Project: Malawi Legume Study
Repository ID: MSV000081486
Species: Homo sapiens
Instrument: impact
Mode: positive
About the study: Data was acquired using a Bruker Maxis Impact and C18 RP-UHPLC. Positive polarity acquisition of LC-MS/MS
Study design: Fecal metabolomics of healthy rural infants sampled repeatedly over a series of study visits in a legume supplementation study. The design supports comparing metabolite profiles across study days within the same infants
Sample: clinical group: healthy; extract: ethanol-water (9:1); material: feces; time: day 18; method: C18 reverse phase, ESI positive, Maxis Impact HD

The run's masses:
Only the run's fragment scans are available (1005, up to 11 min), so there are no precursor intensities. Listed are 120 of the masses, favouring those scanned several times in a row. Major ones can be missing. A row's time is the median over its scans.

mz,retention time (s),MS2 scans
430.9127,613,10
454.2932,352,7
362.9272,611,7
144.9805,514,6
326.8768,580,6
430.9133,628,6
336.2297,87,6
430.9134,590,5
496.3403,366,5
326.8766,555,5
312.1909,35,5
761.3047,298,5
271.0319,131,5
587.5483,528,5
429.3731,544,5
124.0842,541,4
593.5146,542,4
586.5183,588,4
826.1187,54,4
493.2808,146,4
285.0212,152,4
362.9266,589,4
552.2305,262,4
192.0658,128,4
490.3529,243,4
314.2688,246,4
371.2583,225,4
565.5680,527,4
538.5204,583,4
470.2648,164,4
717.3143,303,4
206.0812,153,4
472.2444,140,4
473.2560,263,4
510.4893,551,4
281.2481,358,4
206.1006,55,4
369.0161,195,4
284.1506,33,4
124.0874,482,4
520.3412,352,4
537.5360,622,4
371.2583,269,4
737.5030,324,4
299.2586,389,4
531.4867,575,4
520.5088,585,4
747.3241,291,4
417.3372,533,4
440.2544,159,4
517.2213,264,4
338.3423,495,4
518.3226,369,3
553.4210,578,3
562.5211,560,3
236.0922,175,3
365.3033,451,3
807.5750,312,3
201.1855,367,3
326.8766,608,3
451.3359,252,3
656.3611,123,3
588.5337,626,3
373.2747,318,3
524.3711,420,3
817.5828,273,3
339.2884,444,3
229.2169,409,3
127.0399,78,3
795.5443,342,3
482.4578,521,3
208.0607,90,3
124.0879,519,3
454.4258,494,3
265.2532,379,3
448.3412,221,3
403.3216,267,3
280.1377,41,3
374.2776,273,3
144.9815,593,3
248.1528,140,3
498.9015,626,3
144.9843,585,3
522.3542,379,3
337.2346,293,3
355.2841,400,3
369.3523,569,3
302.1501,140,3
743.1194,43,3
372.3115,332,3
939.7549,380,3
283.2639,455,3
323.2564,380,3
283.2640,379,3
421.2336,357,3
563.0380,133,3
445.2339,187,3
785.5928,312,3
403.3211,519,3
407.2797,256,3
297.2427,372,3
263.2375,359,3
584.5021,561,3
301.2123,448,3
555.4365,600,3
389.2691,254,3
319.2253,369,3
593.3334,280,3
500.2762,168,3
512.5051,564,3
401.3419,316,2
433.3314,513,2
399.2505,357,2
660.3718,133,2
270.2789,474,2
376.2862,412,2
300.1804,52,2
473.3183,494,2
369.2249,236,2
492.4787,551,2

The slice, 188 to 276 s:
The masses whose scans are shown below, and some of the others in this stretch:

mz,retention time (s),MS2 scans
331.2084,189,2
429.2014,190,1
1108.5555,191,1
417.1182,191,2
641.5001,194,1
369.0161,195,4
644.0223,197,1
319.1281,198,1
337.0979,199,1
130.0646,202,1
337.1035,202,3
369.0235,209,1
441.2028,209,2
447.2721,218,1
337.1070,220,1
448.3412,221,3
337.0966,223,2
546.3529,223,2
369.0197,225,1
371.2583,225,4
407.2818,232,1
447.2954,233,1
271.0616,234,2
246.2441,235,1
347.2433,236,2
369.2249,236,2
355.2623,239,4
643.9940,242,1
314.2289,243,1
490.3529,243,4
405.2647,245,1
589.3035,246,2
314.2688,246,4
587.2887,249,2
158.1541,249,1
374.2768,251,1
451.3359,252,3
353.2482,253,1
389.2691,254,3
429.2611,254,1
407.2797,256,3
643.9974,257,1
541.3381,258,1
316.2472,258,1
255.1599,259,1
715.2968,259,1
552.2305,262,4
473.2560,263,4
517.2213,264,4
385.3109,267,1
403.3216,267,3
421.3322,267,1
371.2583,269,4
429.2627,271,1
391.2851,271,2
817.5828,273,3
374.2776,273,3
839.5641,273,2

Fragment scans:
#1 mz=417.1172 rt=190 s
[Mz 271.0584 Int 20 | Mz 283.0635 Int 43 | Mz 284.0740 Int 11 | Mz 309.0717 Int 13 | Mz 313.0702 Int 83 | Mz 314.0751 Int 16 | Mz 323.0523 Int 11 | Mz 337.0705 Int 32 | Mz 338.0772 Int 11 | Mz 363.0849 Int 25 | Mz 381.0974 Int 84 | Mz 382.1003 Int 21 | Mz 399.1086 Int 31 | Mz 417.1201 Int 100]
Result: C21H21O9+; most likely C21H20O9 as [M+H]+. No structure assigned. Estimated probability 0.86. Likely class: Flavonoids.
Peak formulas, by exact mass:
- 271.0584 = C15H11O5+
- 313.0702 = C17H13O6+
- 323.0523 = C18H11O6+
- 337.0705 = C19H13O6+
- 363.0849 = C21H15O6+ loss of 3 H2O
- 381.0974 = C21H17O7+ loss of 2 H2O
- 399.1086 = C21H19O8+ loss of H2O
- 417.1201 = C21H21O9+ (precursor)

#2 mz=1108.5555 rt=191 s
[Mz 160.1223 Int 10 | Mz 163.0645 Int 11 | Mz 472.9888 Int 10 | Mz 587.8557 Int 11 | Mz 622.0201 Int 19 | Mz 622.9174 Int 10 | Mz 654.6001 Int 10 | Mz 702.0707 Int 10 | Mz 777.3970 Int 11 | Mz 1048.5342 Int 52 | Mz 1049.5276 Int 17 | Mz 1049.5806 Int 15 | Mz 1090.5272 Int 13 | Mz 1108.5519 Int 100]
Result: Ion formula probably C52H86NO24+. A better scan would help confirm this.

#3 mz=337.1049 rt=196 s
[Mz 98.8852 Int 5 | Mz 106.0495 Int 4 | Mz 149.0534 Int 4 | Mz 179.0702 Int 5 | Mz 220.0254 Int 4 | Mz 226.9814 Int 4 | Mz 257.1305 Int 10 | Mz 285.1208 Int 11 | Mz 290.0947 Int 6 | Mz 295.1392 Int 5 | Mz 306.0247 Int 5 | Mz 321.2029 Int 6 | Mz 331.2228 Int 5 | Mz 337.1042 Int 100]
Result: Fragments with one fitting formula: 106.0495 C3H8NO3+.

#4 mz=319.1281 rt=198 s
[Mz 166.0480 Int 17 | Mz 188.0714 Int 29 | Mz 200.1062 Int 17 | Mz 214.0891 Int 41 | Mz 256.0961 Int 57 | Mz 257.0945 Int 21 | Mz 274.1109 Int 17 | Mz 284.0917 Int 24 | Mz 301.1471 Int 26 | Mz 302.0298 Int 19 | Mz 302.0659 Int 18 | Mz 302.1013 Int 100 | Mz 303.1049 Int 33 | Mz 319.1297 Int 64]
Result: Ion formula probably C16H19N2O5+. A better scan would help confirm this.

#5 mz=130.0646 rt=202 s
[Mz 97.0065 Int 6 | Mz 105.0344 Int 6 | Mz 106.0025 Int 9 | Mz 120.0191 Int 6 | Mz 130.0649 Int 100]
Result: Ion formula probably C9H8N+. A better scan would help confirm this.

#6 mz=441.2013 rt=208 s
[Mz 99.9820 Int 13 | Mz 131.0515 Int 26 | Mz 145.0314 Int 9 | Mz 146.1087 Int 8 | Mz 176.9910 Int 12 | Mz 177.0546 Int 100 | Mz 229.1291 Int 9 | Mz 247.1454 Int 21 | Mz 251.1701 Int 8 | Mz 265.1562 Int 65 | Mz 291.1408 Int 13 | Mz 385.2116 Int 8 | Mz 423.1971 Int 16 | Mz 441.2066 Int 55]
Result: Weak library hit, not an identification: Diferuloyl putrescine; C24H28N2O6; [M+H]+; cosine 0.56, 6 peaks.

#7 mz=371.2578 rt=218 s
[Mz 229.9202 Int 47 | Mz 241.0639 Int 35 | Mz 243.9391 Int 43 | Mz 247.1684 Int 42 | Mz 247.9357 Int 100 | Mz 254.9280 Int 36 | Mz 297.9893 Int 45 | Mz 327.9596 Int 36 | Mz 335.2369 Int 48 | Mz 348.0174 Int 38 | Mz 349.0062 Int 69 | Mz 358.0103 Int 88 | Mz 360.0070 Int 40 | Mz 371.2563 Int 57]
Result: Ion formula C24H35O3+; adduct and structure open. A better scan would help confirm this. Some main peaks are unassigned, so the spectrum may be mixed.

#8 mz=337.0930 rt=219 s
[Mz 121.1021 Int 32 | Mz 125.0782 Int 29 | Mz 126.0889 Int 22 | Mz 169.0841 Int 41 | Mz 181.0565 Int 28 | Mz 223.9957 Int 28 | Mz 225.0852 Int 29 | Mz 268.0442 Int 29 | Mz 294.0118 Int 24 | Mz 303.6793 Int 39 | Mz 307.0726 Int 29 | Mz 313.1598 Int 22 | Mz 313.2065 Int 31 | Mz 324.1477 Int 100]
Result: Fragments with one fitting formula: 121.1021 C9H13+.

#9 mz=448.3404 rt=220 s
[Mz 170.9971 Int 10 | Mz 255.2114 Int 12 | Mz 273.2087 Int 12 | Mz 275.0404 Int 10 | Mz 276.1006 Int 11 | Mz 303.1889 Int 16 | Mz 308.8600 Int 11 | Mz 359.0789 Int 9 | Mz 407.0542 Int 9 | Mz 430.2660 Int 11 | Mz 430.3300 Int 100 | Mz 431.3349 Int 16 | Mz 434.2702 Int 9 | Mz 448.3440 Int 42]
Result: Ion formula C27H46NO4+; adduct and structure open. Estimated probability 0.93. Likely class: Steroids and steroid derivatives. A better scan would help confirm this.
Peak formulas, by exact mass:
- 255.2114 = C19H27+
- 430.3300 = C27H44NO3+ loss of H2O
- 448.3440 = C27H46NO4+ (precursor)

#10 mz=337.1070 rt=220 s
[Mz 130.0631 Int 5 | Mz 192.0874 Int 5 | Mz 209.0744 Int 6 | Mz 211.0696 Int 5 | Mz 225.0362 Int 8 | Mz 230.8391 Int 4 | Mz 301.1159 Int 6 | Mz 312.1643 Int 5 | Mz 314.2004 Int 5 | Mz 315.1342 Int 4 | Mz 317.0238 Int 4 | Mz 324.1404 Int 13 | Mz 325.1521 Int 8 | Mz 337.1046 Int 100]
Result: Ion formula probably C18H18NaO5+. This ion alone may not settle the call.

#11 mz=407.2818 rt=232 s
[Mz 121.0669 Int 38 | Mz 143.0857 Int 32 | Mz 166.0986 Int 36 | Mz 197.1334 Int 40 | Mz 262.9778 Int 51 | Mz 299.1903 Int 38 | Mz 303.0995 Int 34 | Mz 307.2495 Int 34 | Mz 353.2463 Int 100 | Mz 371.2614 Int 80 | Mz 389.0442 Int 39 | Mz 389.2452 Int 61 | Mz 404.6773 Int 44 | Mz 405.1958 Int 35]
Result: Ion formula C24H39O5+; adduct and structure open. A better scan would help confirm this. Some main peaks are unassigned, so the spectrum may be mixed.

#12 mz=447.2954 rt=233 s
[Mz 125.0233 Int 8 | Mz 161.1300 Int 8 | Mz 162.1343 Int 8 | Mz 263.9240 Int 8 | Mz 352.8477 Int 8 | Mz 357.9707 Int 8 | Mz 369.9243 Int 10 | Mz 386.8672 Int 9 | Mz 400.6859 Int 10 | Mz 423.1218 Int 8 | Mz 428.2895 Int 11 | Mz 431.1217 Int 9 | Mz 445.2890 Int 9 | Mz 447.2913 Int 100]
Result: Ion formula probably C21H44NaO8+. This ion alone may not settle the call.

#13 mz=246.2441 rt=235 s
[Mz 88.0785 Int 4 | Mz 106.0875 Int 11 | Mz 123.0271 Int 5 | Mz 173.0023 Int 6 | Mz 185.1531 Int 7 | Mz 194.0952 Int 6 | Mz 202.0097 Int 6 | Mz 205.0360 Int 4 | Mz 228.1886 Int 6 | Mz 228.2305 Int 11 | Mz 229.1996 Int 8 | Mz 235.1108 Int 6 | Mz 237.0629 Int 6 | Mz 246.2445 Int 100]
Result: Ion formula probably C14H32NO2+.

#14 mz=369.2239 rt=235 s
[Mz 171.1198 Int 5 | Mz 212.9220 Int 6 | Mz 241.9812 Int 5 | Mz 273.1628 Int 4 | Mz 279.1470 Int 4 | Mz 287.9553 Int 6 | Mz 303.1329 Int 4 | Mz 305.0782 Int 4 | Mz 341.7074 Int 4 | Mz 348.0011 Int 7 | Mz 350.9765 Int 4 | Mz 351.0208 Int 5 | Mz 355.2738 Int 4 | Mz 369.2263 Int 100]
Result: Ion formula C18H34NaO6+; adduct and structure open. This ion alone may not settle the call.

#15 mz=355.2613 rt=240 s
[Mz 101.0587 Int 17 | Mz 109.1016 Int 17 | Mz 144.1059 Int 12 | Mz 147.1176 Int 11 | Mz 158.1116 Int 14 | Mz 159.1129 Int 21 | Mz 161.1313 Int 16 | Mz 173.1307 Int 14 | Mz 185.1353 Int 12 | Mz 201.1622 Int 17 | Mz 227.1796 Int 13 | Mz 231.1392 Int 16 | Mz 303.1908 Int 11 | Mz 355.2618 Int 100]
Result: Ion formula probably C24H35O2+. A better scan would help confirm this.

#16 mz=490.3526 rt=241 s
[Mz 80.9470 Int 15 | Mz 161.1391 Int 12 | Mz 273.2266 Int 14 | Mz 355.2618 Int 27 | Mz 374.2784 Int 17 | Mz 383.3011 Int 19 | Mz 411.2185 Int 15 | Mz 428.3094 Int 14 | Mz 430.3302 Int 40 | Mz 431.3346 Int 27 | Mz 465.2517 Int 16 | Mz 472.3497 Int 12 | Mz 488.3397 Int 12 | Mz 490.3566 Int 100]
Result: Ion formula probably C29H48NO5+.

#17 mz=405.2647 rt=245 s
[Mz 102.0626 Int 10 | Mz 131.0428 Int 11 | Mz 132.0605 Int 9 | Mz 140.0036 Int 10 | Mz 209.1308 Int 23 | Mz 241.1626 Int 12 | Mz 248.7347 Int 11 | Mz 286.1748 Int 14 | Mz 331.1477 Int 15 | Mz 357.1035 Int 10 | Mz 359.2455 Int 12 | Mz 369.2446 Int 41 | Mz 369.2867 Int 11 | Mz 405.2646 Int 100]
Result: Ion formula probably C24H37O5+.

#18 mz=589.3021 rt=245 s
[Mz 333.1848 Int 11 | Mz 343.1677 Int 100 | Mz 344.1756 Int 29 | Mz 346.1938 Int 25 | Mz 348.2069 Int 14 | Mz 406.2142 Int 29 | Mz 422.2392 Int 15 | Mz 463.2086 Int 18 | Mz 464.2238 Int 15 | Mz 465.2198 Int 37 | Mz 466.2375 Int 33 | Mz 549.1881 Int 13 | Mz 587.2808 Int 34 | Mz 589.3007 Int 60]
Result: [M+H]+ of C33H40N4O6; best candidate, uncertain: C=CC1=C(C)C(CC2=NC(=Cc3[nH]c(CC4NC(=O)C(C)=C4CC)c(C)c3CCC(=O)O)C(CCC(=O)O)=C2C)NC1=O. Estimated probability 0.50. Likely class: Tetrapyrroles and derivatives.
Peak formulas, by exact mass:
- 333.1848 = C23H25O2+
- 344.1756 = C22H22N3O+
- 346.1938 = C22H24N3O+
- 348.2069 = C22H26N3O+
- 463.2086 = C28H31O6+
- 464.2238 = C31H30NO3+
- 465.2198 = C30H29N2O3+
- 466.2375 = C31H32NO3+
- 589.3007 = C33H41N4O6+ (precursor)
Candidates for C33H40N4O6 [M+H]+, with the chance of each:
- C=CC1=C(C)C(CC2=NC(=Cc3[nH]c(CC4NC(=O)C(C)=C4CC)c(C)c3CCC(=O)O)C(CCC(=O)O)=C2C)NC1=O: 50%
- none of these: 50%

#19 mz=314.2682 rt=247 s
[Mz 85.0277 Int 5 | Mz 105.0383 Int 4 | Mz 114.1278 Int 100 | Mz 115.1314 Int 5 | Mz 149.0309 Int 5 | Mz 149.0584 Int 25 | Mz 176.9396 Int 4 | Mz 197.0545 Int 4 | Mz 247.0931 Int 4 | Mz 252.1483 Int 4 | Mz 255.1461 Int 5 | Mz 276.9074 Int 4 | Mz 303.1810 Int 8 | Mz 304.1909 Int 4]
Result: C18H36NO3+; most likely C18H35NO3 as [M+H]+. No structure assigned. Estimated probability 0.83.
Peak formulas, by exact mass:
- 85.0277 = C4H5O2+
- 114.1278 = C7H16N+

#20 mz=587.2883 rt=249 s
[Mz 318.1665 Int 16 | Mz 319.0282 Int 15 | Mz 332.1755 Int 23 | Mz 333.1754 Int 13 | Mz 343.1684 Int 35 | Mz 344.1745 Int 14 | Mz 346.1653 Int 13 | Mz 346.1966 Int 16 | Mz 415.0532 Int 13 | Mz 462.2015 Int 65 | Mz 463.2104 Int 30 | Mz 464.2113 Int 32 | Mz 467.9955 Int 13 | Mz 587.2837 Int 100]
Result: C33H39N4O6+; most likely C33H38N4O6 as [M+H]+. No structure assigned. A better scan would help confirm this. Estimated probability 0.88.
Peak formulas, by exact mass:
- 318.1665 = C13H24N3O6+
- 332.1755 = C21H22N3O+
- 333.1754 = C13H25N4O6+
- 343.1684 = C24H23O2+
- 346.1653 = C19H24NO5+
- 346.1966 = C15H28N3O6+
- 462.2015 = C26H28N3O5+
- 463.2104 = C28H31O6+
- 587.2837 = C33H39N4O6+ (precursor)
Candidates for C33H38N4O6 [M+H]+, with the chance of each:
- C=CC1=C(C)C(Cc2[nH]c(C=c3[nH]c(=CC4=NC(=O)C(C)C4=CC)c(C)c3CCC(=O)O)c(CCC(=O)O)c2C)NC1=O: 40%
- none of these: 60%

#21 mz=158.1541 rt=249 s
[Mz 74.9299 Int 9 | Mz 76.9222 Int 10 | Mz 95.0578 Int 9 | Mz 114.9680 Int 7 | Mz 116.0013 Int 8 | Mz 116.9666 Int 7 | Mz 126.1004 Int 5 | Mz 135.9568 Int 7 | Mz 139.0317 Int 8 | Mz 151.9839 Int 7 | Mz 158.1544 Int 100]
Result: Ion formula probably C9H20NO+. A better scan would help confirm this.

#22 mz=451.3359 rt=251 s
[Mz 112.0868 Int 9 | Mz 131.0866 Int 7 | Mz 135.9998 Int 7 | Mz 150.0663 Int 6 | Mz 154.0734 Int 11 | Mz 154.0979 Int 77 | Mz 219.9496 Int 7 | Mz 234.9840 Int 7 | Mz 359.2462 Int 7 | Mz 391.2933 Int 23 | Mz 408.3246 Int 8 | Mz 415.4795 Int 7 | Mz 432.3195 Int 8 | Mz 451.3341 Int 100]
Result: Fragments with one fitting formula: 131.0866 C10H11+.

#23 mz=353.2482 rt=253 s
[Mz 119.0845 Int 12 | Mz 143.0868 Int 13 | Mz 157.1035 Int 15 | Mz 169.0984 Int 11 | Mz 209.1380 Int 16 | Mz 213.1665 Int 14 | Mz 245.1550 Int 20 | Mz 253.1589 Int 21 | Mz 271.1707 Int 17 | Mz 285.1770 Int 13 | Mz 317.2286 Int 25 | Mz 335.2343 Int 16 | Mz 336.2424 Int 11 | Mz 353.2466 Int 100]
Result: Ion formula probably C24H33O2+.

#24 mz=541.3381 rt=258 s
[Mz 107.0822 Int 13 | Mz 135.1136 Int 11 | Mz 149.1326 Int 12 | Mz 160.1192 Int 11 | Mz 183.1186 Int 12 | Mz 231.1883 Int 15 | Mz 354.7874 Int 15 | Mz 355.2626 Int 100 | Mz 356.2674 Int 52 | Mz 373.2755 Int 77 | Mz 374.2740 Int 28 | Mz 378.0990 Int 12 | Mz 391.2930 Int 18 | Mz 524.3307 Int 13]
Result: Ion formula C29H49O9+; adduct and structure open. Some main peaks are unassigned, so the spectrum may be mixed.

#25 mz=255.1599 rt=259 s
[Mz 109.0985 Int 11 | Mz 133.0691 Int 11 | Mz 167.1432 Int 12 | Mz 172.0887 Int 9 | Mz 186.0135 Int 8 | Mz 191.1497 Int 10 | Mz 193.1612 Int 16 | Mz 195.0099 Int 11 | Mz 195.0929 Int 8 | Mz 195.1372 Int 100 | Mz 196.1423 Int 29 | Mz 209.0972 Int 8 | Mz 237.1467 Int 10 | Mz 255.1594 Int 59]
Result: Ion formula probably C14H23O4+. A better scan would help confirm this. Estimated probability 0.81.
Peak formulas, by exact mass:
- 167.1432 = C11H19O+ loss of C3H4O3
- 195.1372 = C12H19O2+ loss of C2H4O2
- 237.1467 = C14H21O3+ loss of H2O
- 255.1594 = C14H23O4+ (precursor)

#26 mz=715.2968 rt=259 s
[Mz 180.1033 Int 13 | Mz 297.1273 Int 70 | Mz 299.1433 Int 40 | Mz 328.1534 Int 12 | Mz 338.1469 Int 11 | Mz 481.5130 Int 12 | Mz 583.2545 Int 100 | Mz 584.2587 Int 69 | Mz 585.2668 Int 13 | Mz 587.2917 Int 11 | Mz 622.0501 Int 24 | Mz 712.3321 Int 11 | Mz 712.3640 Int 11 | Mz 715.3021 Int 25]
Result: C38H43N4O10+; most likely C38H42N4O10 as [M+H]+. No structure assigned. Estimated probability 0.86. Likely class: Tetrapyrroles and derivatives. A better scan would help confirm this.
Peak formulas, by exact mass:
- 328.1534 = C19H22NO4+
- 583.2545 = C33H35N4O6+
- 715.3021 = C38H43N4O10+ (precursor)

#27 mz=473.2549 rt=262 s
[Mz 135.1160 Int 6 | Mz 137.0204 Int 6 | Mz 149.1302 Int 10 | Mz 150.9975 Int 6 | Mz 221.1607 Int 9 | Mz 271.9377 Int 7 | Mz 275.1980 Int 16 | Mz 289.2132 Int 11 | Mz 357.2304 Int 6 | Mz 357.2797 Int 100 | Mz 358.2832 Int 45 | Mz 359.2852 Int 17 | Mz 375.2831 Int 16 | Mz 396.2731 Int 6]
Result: C24H41O7S+; most likely C24H40O7S as [M+H]+. No structure assigned.

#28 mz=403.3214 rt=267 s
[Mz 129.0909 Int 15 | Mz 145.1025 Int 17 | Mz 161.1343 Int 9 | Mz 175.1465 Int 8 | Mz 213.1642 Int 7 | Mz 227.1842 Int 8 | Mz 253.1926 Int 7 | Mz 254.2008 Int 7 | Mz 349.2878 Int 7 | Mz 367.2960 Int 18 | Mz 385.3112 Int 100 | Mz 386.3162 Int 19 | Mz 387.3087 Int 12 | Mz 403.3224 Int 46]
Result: [M+H-2H2O]+ of C26H46O5; a weak lead is CC(CCC(O)CCO)C1CCC2C3C(O)CC4CC(O)CCC4(C)C3CC(O)C12C or something close to it. Estimated probability 0.63.
Peak formulas, by exact mass:
- 129.0909 = C7H13O2+
- 213.1642 = C16H21+
- 349.2878 = C26H37+ loss of 3 H2O
- 385.3112 = C26H41O2+ loss of H2O
- 403.3224 = C26H43O3+ (precursor)

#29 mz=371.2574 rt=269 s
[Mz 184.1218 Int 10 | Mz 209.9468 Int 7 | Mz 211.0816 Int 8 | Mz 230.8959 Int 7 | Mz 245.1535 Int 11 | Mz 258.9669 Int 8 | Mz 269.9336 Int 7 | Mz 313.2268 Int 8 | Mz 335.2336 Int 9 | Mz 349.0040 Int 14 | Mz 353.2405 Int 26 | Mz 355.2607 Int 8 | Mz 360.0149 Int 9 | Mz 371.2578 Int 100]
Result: Ion formula probably C24H35O3+.

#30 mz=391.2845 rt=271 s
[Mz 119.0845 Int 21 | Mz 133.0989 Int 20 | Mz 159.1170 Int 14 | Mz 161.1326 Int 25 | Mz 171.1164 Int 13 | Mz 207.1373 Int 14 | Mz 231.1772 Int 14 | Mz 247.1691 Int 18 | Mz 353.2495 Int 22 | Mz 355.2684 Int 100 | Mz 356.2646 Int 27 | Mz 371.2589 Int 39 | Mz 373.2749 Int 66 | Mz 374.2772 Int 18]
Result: Ion formula C24H39O4+; adduct and structure open. A better scan would help confirm this.

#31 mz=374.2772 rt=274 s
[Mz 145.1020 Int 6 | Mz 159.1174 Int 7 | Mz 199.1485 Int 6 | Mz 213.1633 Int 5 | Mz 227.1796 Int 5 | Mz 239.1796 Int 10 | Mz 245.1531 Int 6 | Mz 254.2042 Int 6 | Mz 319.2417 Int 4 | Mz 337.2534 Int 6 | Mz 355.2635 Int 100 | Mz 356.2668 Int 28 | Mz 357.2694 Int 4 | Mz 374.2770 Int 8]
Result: Fragments with one fitting formula: 159.1174 C12H15+, 145.1020 C11H13+.

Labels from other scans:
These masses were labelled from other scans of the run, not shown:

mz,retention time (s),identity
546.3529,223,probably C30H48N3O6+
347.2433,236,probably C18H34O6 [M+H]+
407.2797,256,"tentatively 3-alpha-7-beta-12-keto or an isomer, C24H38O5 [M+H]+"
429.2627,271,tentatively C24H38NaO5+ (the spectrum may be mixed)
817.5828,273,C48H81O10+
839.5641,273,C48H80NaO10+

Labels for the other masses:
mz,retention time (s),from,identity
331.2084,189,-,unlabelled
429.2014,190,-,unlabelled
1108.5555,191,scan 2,tentatively C52H86NO24+
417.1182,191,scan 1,probably C21H20O9 [M+H]+
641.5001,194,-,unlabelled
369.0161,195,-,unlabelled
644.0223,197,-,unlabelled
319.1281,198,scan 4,tentatively C16H19N2O5+
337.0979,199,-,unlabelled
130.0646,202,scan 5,tentatively C9H8N+
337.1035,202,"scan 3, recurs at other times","unlabelled (perhaps background, or a peak's tail)"
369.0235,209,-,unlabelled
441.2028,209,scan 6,unlabelled
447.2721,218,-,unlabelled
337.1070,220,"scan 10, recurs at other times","tentatively C18H18NaO5+ (perhaps background, or a peak's tail)"
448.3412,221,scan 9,probably C27H46NO4+
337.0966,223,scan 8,unlabelled
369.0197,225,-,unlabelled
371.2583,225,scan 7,probably C24H35O3+ (the spectrum may be mixed)
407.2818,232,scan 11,probably C24H39O5+ (the spectrum may be mixed)
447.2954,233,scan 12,tentatively C21H44NaO8+
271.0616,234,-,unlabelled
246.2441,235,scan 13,tentatively C14H32NO2+
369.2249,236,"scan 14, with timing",probably [M+Na]+ of the molecule that gives 347.2433 (C18H34O6)
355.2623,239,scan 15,tentatively C24H35O2+
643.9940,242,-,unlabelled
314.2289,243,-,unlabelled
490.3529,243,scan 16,tentatively C29H48NO5+
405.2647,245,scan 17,tentatively C24H37O5+
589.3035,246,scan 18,"tentatively C=CC1=C(C)C(CC2=NC(=Cc3[nH]c(CC4NC(=O)C(C)=C4CC)c(C)c3CCC(=O)O)C(CCC(=O)O)=C2C)NC1=O, C33H40N4O6 [M+H]+"
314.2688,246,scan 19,probably C18H35NO3 [M+H]+
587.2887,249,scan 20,probably C33H38N4O6 [M+H]+
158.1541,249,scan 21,tentatively C9H20NO+
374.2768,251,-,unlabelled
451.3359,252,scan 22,unlabelled
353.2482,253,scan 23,tentatively C24H33O2+
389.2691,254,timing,probably [M+H-H2O]+ of the molecule that gives 407.2797 (tentatively 3-alpha-7-beta-12-keto or an isomer)
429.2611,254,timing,probably [M+Na]+ of the molecule that gives 407.2797 (tentatively 3-alpha-7-beta-12-keto or an isomer)
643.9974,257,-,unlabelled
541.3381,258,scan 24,probably C29H49O9+ (the spectrum may be mixed)
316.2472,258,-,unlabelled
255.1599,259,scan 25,tentatively C14H23O4+
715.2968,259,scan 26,probably C38H42N4O10 [M+H]+
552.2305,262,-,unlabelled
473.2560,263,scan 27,probably C24H40O7S [M+H]+
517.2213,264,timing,probably [M+2Na-H]+ of the molecule that gives 473.2560 (C24H40O7S)
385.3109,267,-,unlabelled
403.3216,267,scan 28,"tentatively CC(CCC(O)CCO)C1CCC2C3C(O)CC4CC(O)CCC4(C)C3CC(O)C12C or an isomer, C26H46O5 [M+H-2H2O]+"
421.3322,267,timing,probably [M+H-H2O]+ of the molecule that gives 403.3216 (C26H46O5)
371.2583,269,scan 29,tentatively C24H35O3+
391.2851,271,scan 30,probably C24H39O4+
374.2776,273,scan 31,unlabelled

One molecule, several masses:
- At 236 s, 2 masses probably come from one molecule, C18H34O6: 347.2433 [M+H]+ and 369.2249 [M+Na]+.
- At 256 s, 3 masses probably come from one molecule, tentatively 3-alpha-7-beta-12-keto or an isomer (C24H38O5): 407.2797 [M+H]+, 429.2611 [M+Na]+ and 389.2691 [M+H-H2O]+.
- At 263 s, 2 masses probably come from one molecule, C24H40O7S: 473.2560 [M+H]+ and 517.2213 [M+2Na-H]+.
- At 267 s, 2 masses probably come from one molecule, tentatively CC(CCC(O)CCO)C1CCC2C3C(O)CC4CC(O)CCC4(C)C3CC(O)C12C or an isomer (C26H46O5): 403.3216 [M+H-2H2O]+ and 421.3322 [M+H-H2O]+.